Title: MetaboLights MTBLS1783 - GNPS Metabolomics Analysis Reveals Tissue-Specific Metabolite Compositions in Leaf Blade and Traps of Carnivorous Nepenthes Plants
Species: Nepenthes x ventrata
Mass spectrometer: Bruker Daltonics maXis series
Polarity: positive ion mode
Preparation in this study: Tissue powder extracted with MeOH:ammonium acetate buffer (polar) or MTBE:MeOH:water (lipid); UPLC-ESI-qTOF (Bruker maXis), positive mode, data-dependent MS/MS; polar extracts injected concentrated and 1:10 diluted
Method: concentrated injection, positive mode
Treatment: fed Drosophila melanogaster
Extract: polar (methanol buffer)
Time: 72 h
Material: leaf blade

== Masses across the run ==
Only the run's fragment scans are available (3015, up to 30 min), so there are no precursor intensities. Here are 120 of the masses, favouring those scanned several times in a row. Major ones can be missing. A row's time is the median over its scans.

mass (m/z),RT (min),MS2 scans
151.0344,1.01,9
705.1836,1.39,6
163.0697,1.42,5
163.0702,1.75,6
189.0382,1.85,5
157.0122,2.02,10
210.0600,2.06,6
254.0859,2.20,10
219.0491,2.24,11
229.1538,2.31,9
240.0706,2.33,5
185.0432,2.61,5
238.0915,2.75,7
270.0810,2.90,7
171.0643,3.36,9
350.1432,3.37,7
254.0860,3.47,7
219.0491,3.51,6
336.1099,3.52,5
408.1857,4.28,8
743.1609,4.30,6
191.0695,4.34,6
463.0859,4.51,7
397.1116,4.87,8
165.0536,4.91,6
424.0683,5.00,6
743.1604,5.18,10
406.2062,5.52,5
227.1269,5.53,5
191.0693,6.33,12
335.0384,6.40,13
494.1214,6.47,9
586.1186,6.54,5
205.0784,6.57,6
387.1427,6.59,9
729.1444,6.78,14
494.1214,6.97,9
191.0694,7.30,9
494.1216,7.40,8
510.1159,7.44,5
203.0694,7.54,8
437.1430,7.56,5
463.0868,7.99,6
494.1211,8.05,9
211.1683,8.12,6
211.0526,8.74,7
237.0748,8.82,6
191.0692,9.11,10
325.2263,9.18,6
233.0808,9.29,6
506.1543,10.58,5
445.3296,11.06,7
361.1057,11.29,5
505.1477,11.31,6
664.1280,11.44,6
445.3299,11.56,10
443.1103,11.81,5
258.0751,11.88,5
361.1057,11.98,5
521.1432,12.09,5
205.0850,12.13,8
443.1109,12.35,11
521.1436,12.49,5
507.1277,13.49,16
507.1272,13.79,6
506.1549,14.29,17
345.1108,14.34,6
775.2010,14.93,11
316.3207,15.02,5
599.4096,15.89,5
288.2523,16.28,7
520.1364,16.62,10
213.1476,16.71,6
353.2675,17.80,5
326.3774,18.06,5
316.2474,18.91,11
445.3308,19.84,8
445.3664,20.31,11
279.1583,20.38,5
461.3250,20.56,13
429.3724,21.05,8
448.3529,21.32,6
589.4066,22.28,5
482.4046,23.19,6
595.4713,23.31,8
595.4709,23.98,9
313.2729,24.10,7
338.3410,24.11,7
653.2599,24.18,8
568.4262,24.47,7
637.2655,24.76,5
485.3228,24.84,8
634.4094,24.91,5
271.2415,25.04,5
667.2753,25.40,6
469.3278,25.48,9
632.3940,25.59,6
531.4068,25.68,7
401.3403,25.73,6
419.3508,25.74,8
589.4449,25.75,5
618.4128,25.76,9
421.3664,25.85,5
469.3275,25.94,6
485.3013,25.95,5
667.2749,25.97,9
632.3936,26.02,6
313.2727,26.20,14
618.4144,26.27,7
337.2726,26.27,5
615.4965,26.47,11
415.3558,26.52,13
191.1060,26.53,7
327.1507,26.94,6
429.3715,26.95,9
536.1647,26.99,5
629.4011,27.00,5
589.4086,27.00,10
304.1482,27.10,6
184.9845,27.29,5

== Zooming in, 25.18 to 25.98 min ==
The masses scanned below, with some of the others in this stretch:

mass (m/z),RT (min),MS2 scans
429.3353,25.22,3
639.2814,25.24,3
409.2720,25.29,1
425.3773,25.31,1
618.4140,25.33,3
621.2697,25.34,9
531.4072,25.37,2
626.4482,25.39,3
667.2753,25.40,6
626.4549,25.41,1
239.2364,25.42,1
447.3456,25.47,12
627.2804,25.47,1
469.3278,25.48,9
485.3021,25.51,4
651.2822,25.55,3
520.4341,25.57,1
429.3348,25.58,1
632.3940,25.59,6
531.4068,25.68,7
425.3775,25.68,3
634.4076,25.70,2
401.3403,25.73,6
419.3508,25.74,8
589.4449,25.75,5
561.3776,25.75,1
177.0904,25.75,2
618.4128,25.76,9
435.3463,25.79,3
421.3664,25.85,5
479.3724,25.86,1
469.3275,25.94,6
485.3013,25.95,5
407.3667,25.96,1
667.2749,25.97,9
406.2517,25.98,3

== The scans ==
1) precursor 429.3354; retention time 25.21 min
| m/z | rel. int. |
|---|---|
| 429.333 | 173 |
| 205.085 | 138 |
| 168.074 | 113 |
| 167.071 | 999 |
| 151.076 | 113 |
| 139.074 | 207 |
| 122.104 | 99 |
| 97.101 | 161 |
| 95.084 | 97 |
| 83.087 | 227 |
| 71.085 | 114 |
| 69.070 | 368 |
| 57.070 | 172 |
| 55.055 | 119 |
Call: Best ion formula, uncertain: C28H45O3+.
Annotated peaks: 55.055 = C4H7+; 57.070 = C4H9+; 69.070 = C5H9+; 71.085 = C5H11+; 97.101 = C7H13+; 139.074 = C8H11O2+; 167.071 = C9H11O3+; 205.085 = C12H13O3+; 429.333 = precursor

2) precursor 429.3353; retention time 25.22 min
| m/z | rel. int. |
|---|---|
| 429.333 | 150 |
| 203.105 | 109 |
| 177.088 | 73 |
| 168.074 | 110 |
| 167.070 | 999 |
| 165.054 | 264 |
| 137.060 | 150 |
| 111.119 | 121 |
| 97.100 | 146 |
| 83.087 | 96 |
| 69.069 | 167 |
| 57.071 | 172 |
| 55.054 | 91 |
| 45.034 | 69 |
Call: Best ion formula, uncertain: C28H45O3+.
Annotated peaks: 45.034 = C2H5O+; 55.054 = C4H7+; 69.069 = C5H9+; 97.100 = C7H13+; 137.060 = C8H9O2+; 165.054 = C9H9O3+; 167.070 = C9H11O3+; 429.333 = precursor

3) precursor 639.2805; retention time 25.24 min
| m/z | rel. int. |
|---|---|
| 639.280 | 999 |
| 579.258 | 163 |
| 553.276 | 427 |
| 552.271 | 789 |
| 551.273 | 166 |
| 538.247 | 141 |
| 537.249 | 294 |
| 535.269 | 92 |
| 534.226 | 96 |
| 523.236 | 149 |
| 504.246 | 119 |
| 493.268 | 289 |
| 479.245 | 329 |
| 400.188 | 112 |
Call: Best ion formula, uncertain: C36H39N4O7+. This ion alone may not settle the call.
Annotated peaks: 504.246 = C29H34N3O5+; 523.236 = C33H33NO5+•; 534.226 = C34H32NO5+; 537.249 = C32H33N4O4+; 579.258 = C34H35N4O5+; 639.280 = precursor

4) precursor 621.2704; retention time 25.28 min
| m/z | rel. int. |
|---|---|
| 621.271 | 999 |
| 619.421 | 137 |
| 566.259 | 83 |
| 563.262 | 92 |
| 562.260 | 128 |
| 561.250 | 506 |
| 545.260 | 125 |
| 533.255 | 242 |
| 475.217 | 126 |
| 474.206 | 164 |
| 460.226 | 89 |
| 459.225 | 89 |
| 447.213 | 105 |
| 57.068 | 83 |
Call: Best ion formula, uncertain: C36H37N4O6+. This scan alone may not settle the call.

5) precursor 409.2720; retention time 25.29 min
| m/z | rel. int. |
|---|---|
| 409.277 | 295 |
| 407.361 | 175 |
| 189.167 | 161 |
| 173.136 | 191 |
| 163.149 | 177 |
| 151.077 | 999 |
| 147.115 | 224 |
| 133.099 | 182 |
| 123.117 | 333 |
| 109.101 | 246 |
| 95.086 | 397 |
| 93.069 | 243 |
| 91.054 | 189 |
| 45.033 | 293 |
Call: Best ion formula, uncertain: C27H37O3+.

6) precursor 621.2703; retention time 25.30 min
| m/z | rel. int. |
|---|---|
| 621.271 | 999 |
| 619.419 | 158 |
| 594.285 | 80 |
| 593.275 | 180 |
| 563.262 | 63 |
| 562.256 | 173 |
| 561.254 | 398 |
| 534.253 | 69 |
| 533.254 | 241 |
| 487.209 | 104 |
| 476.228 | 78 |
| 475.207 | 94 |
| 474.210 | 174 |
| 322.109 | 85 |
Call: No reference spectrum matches. No formula scored well. Precursor loses CO to 593.275.

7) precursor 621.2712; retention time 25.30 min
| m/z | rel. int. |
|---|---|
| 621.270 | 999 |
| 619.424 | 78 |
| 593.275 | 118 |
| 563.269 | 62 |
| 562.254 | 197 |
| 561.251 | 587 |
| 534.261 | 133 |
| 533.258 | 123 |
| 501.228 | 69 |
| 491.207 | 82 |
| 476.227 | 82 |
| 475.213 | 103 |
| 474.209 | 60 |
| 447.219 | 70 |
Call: Best ion formula, uncertain: C36H37N4O6+. This scan alone may not settle the call.

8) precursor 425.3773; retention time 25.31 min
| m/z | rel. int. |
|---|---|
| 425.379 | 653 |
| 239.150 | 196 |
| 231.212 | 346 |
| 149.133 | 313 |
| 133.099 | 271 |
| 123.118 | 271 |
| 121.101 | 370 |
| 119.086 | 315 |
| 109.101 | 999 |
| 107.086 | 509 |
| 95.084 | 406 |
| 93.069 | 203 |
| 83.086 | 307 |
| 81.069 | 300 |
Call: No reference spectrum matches. No formula scored well. By mass alone: 121.101 C9H13+, 119.086 C9H11+, 109.101 C8H13+, 93.069 C7H9+, 83.086 C6H11+, 81.069 C6H9+.

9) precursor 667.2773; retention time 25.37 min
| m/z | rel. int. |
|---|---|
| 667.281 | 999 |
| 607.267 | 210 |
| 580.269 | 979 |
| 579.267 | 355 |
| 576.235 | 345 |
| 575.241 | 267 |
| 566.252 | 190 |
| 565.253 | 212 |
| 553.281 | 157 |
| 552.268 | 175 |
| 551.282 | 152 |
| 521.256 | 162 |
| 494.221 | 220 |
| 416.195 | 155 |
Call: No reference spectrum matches. No formula scored well.

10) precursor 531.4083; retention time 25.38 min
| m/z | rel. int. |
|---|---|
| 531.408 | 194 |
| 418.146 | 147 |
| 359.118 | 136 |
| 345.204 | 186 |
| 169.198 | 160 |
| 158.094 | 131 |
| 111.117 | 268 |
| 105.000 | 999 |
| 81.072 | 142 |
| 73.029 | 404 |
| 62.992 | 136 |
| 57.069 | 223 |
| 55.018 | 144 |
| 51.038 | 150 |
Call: Ion formula C30H59O5S+; adduct and structure open. This scan alone may not settle the call.

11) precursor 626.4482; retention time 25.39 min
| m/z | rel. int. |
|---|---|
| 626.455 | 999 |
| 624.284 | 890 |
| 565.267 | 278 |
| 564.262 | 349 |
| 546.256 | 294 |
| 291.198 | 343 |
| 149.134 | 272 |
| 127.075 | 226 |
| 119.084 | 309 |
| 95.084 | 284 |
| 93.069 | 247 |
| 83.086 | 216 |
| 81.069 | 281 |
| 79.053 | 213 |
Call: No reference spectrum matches. No formula scored well. By mass alone: 127.075 C7H11O2+, 83.086 C6H11+.

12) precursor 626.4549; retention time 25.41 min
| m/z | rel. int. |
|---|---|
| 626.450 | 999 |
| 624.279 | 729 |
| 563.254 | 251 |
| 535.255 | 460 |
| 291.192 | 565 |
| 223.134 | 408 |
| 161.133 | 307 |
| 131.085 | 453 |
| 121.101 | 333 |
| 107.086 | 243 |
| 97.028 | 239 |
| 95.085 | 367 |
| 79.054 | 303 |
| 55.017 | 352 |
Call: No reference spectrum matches. No formula scored well. By mass alone: 131.085 C10H11+, 121.101 C9H13+, 107.086 C8H11+, 95.085 C7H11+, 79.054 C6H7+, 55.017 C3H3O+.

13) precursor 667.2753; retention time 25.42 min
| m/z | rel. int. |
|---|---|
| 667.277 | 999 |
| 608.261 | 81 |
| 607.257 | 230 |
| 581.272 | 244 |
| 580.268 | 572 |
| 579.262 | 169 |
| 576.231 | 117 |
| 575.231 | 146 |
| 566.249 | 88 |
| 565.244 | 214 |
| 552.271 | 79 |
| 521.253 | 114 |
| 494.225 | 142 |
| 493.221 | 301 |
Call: Best ion formula, uncertain: C37H39N4O8+. The call may need more than this one scan.
Annotated peaks: 565.244 = C33H33N4O5+; 575.231 = C36H33NO6+•; 576.231 = C31H34N3O8+; 579.262 = C36H37NO6+•; 580.268 = C36H38NO6+; 667.277 = precursor

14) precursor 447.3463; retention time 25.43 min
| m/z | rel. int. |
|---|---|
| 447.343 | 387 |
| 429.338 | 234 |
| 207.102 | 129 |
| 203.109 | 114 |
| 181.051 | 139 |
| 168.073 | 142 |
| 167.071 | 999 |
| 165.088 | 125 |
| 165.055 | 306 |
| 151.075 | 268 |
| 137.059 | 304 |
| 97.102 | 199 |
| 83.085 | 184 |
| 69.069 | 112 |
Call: Ion formula C28H47O4+; adduct and structure open. This scan alone may not settle the call.
Annotated peaks: 69.069 = C5H9+; 83.085 = C6H11+; 137.059 = C8H9O2+; 151.075 = C9H11O2+; 165.055 = C9H9O3+; 167.071 = C9H11O3+; 207.102 = C12H15O3+; 447.343 = precursor

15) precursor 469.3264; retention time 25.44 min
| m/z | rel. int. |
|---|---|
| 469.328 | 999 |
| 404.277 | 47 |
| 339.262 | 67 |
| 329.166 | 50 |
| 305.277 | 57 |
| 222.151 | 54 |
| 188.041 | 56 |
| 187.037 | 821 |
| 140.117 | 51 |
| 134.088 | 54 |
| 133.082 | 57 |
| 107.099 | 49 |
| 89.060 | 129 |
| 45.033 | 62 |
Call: Best ion formula, uncertain: C28H46NaO4+. This ion alone may not settle the call.

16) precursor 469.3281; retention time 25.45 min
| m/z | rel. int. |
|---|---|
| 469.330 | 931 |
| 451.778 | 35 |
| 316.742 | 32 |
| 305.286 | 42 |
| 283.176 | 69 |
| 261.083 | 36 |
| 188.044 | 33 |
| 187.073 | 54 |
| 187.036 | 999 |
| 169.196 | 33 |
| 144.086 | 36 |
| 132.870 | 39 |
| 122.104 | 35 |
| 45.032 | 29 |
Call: Best ion formula, uncertain: C30H45O4+. This scan alone may not settle the call. Much of the strong signal is not assigned to this ion.

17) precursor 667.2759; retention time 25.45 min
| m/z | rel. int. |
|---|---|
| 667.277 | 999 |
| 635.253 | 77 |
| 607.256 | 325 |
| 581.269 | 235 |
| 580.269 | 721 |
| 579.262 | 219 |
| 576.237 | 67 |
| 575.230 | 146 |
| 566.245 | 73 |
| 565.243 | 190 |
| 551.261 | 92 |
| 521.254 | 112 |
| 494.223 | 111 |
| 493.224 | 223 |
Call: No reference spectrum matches. No formula scored well. Precursor loses CH4O to 635.253, C2H4O2 to 607.256.

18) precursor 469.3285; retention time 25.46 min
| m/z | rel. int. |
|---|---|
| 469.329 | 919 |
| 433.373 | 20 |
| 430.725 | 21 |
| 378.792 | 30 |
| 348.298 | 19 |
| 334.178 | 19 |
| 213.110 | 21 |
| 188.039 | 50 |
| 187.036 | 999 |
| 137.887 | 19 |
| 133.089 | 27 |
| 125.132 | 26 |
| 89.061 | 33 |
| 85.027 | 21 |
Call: Best ion formula, uncertain: C30H45O4+. This scan alone may not settle the call. Much of the strong signal is not assigned to this ion.

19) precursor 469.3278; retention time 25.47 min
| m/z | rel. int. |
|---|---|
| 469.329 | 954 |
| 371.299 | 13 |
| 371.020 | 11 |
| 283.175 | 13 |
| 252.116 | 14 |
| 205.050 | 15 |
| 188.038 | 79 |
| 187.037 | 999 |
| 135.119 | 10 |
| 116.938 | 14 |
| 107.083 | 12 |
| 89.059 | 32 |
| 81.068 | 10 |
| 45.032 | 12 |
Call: Best ion formula, uncertain: C30H45O4+. This scan alone may not settle the call. Much of the strong signal is not assigned to this ion.

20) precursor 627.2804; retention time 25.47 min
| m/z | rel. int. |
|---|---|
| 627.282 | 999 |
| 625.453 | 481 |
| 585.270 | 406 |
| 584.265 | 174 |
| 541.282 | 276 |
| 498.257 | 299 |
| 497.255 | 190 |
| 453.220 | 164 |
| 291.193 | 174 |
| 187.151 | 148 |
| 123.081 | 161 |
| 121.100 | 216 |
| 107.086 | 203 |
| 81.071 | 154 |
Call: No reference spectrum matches. No formula scored well. Precursor loses C2H2O to 585.270, C3H2O3 to 541.282. By mass alone: 123.081 C8H11O+.

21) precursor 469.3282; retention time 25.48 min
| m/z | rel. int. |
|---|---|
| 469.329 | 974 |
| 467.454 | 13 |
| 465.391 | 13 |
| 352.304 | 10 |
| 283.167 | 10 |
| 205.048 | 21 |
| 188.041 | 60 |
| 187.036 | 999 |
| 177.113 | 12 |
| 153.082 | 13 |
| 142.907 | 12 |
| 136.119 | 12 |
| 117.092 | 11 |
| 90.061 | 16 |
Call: Best ion formula, uncertain: C30H45O4+. This scan alone may not settle the call. Much of the strong signal is not assigned to this ion.

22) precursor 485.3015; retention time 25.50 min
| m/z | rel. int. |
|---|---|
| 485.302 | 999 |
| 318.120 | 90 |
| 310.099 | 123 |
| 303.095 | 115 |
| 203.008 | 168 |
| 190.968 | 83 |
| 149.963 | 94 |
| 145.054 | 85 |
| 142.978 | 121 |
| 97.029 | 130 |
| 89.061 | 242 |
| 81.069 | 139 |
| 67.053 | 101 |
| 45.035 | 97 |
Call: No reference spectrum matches. No formula scored well. By mass alone: 97.029 C5H5O2+, 81.069 C6H9+.

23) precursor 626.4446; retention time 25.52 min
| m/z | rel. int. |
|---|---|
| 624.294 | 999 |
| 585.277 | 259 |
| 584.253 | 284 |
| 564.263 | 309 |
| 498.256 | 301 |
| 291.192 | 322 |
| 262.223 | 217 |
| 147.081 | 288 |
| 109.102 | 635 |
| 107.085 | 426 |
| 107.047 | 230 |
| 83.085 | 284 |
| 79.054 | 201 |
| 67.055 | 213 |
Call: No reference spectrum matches. No formula scored well. By mass alone: 107.085 C8H11+, 83.085 C6H11+, 79.054 C6H7+.

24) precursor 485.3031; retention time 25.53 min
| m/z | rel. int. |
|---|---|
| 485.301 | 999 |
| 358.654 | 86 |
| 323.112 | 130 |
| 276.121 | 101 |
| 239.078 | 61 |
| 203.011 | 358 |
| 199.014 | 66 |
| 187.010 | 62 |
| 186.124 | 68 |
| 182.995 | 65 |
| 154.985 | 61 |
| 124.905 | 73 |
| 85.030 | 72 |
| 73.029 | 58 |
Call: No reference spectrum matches. No formula scored well. By mass alone: 73.029 C3H5O2+.

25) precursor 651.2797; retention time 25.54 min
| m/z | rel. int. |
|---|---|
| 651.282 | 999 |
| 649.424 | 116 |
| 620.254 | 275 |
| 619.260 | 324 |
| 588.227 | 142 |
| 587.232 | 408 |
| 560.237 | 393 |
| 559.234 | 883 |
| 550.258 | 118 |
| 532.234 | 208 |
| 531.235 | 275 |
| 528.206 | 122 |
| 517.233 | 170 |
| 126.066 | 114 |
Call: Best ion formula, uncertain: C37H39N4O7+. This scan alone may not settle the call.
Annotated peaks: 126.066 = C5H8N3O+; 517.233 = C30H33N2O6+; 532.234 = C34H32N2O4+•; 550.258 = C35H36NO5+; 651.282 = precursor

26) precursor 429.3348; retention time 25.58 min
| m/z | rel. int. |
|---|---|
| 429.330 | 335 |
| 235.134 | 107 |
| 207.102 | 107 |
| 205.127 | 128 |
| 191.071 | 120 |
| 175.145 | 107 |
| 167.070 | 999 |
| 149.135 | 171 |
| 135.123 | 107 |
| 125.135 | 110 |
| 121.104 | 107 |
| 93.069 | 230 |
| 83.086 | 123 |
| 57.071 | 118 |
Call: Ion formula C28H45O3+; adduct and structure open.

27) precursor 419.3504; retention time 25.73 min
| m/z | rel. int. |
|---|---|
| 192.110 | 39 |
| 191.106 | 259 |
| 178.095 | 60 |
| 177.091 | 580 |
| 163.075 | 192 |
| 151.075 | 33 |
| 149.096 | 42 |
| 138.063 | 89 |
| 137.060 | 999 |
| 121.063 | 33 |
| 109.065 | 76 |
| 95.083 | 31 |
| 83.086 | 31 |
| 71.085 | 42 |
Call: C27H47O3+; most likely C27H46O3 as [M+H]+. No structure assigned.
Annotated peaks: 71.085 = C5H11+; 109.065 = C7H9O+; 137.060 = C8H9O2+; 149.096 = C10H13O+; 163.075 = C10H11O2+; 177.091 = C11H13O2+; 191.106 = C12H15O2+
Structure candidates for C27H46O3 [M+H]+, most likely first: Cc1cc(O)cc2c1OC(C)(CCCC(C)CCCC(C)CCCC(C)CO)CC2, p=49%; none of these, p=51%

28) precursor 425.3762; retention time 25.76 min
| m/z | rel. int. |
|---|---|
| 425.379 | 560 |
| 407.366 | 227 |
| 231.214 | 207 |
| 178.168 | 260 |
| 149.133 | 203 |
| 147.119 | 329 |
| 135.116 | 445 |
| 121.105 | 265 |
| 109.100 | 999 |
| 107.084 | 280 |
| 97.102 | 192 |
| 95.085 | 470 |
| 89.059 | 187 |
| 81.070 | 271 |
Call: Ion formula C30H49O+; adduct and structure open.

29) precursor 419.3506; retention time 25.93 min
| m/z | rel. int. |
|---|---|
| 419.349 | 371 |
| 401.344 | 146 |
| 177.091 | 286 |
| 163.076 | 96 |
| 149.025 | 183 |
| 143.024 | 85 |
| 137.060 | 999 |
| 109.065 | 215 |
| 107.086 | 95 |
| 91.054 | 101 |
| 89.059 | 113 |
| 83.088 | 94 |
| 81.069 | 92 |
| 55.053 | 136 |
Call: Ion formula C27H47O3+; adduct and structure open.
Annotated peaks: 81.069 = C6H9+; 91.054 = C7H7+; 107.086 = C8H11+; 109.065 = C7H9O+; 137.060 = C8H9O2+; 177.091 = C11H13O2+; 419.349 = precursor
Structure candidates for C27H46O3 [M+H]+, most likely first: Cc1cc(O)cc2c1OC(C)(CCCC(C)CCCC(C)CCCC(C)CO)CC2, p=15%; none of these, p=85%

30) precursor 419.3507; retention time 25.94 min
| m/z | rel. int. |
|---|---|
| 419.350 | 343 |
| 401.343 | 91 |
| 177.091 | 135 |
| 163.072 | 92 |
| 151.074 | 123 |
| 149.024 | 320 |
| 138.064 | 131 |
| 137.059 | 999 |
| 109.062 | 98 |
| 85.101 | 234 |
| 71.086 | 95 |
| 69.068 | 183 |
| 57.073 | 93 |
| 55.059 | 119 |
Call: Ion formula C27H47O3+; adduct and structure open.
Annotated peaks: 71.086 = C5H11+; 85.101 = C6H13+; 137.059 = C8H9O2+; 151.074 = C9H11O2+; 177.091 = C11H13O2+; 419.350 = precursor
Structure candidates for C27H46O3 [M+H]+, most likely first: Cc1cc(O)cc2c1OC(C)(CCCC(C)CCCC(C)CCCC(C)CO)CC2, p=18%; none of these, p=82%

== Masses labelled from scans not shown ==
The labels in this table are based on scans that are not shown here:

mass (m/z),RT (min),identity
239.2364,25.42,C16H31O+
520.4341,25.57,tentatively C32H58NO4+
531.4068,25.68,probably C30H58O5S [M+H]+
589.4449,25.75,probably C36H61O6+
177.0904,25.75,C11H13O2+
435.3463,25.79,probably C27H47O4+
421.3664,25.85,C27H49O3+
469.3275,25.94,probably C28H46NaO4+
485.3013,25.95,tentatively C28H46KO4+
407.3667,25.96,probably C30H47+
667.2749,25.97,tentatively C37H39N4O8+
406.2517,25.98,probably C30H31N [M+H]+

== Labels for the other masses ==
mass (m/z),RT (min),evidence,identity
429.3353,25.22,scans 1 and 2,tentatively C28H45O3+
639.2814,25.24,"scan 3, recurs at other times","tentatively C36H39N4O7+ (perhaps background, or a peak's tail)"
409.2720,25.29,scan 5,tentatively C27H37O3+
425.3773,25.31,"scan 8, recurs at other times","no label (perhaps background, or a peak's tail)"
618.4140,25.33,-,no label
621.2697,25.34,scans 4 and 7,tentatively C36H37N4O6+
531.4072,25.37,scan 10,probably C30H59O5S+
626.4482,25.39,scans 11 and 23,no label
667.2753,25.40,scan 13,tentatively C37H39N4O8+
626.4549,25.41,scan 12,no label
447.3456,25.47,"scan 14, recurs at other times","probably C28H47O4+ (perhaps background, or a peak's tail)"
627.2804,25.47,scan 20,no label
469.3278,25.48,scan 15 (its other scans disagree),tentatively C28H46NaO4+
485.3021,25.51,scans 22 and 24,no label
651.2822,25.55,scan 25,tentatively C37H39N4O7+
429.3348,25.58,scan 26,probably C28H45O3+
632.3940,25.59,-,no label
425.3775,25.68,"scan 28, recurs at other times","probably C30H49O+ (perhaps background, or a peak's tail)"
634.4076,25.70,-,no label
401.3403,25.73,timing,probably [M+H-H2O]+ of the molecule that gives 419.3508 (C27H46O3)
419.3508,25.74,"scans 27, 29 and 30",probably C27H46O3 [M+H]+
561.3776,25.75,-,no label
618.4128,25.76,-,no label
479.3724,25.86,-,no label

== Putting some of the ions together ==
- At 25.74 min, 2 masses probably come from one molecule, C27H46O3: 419.3508 [M+H]+ and 401.3403 [M+H-H2O]+.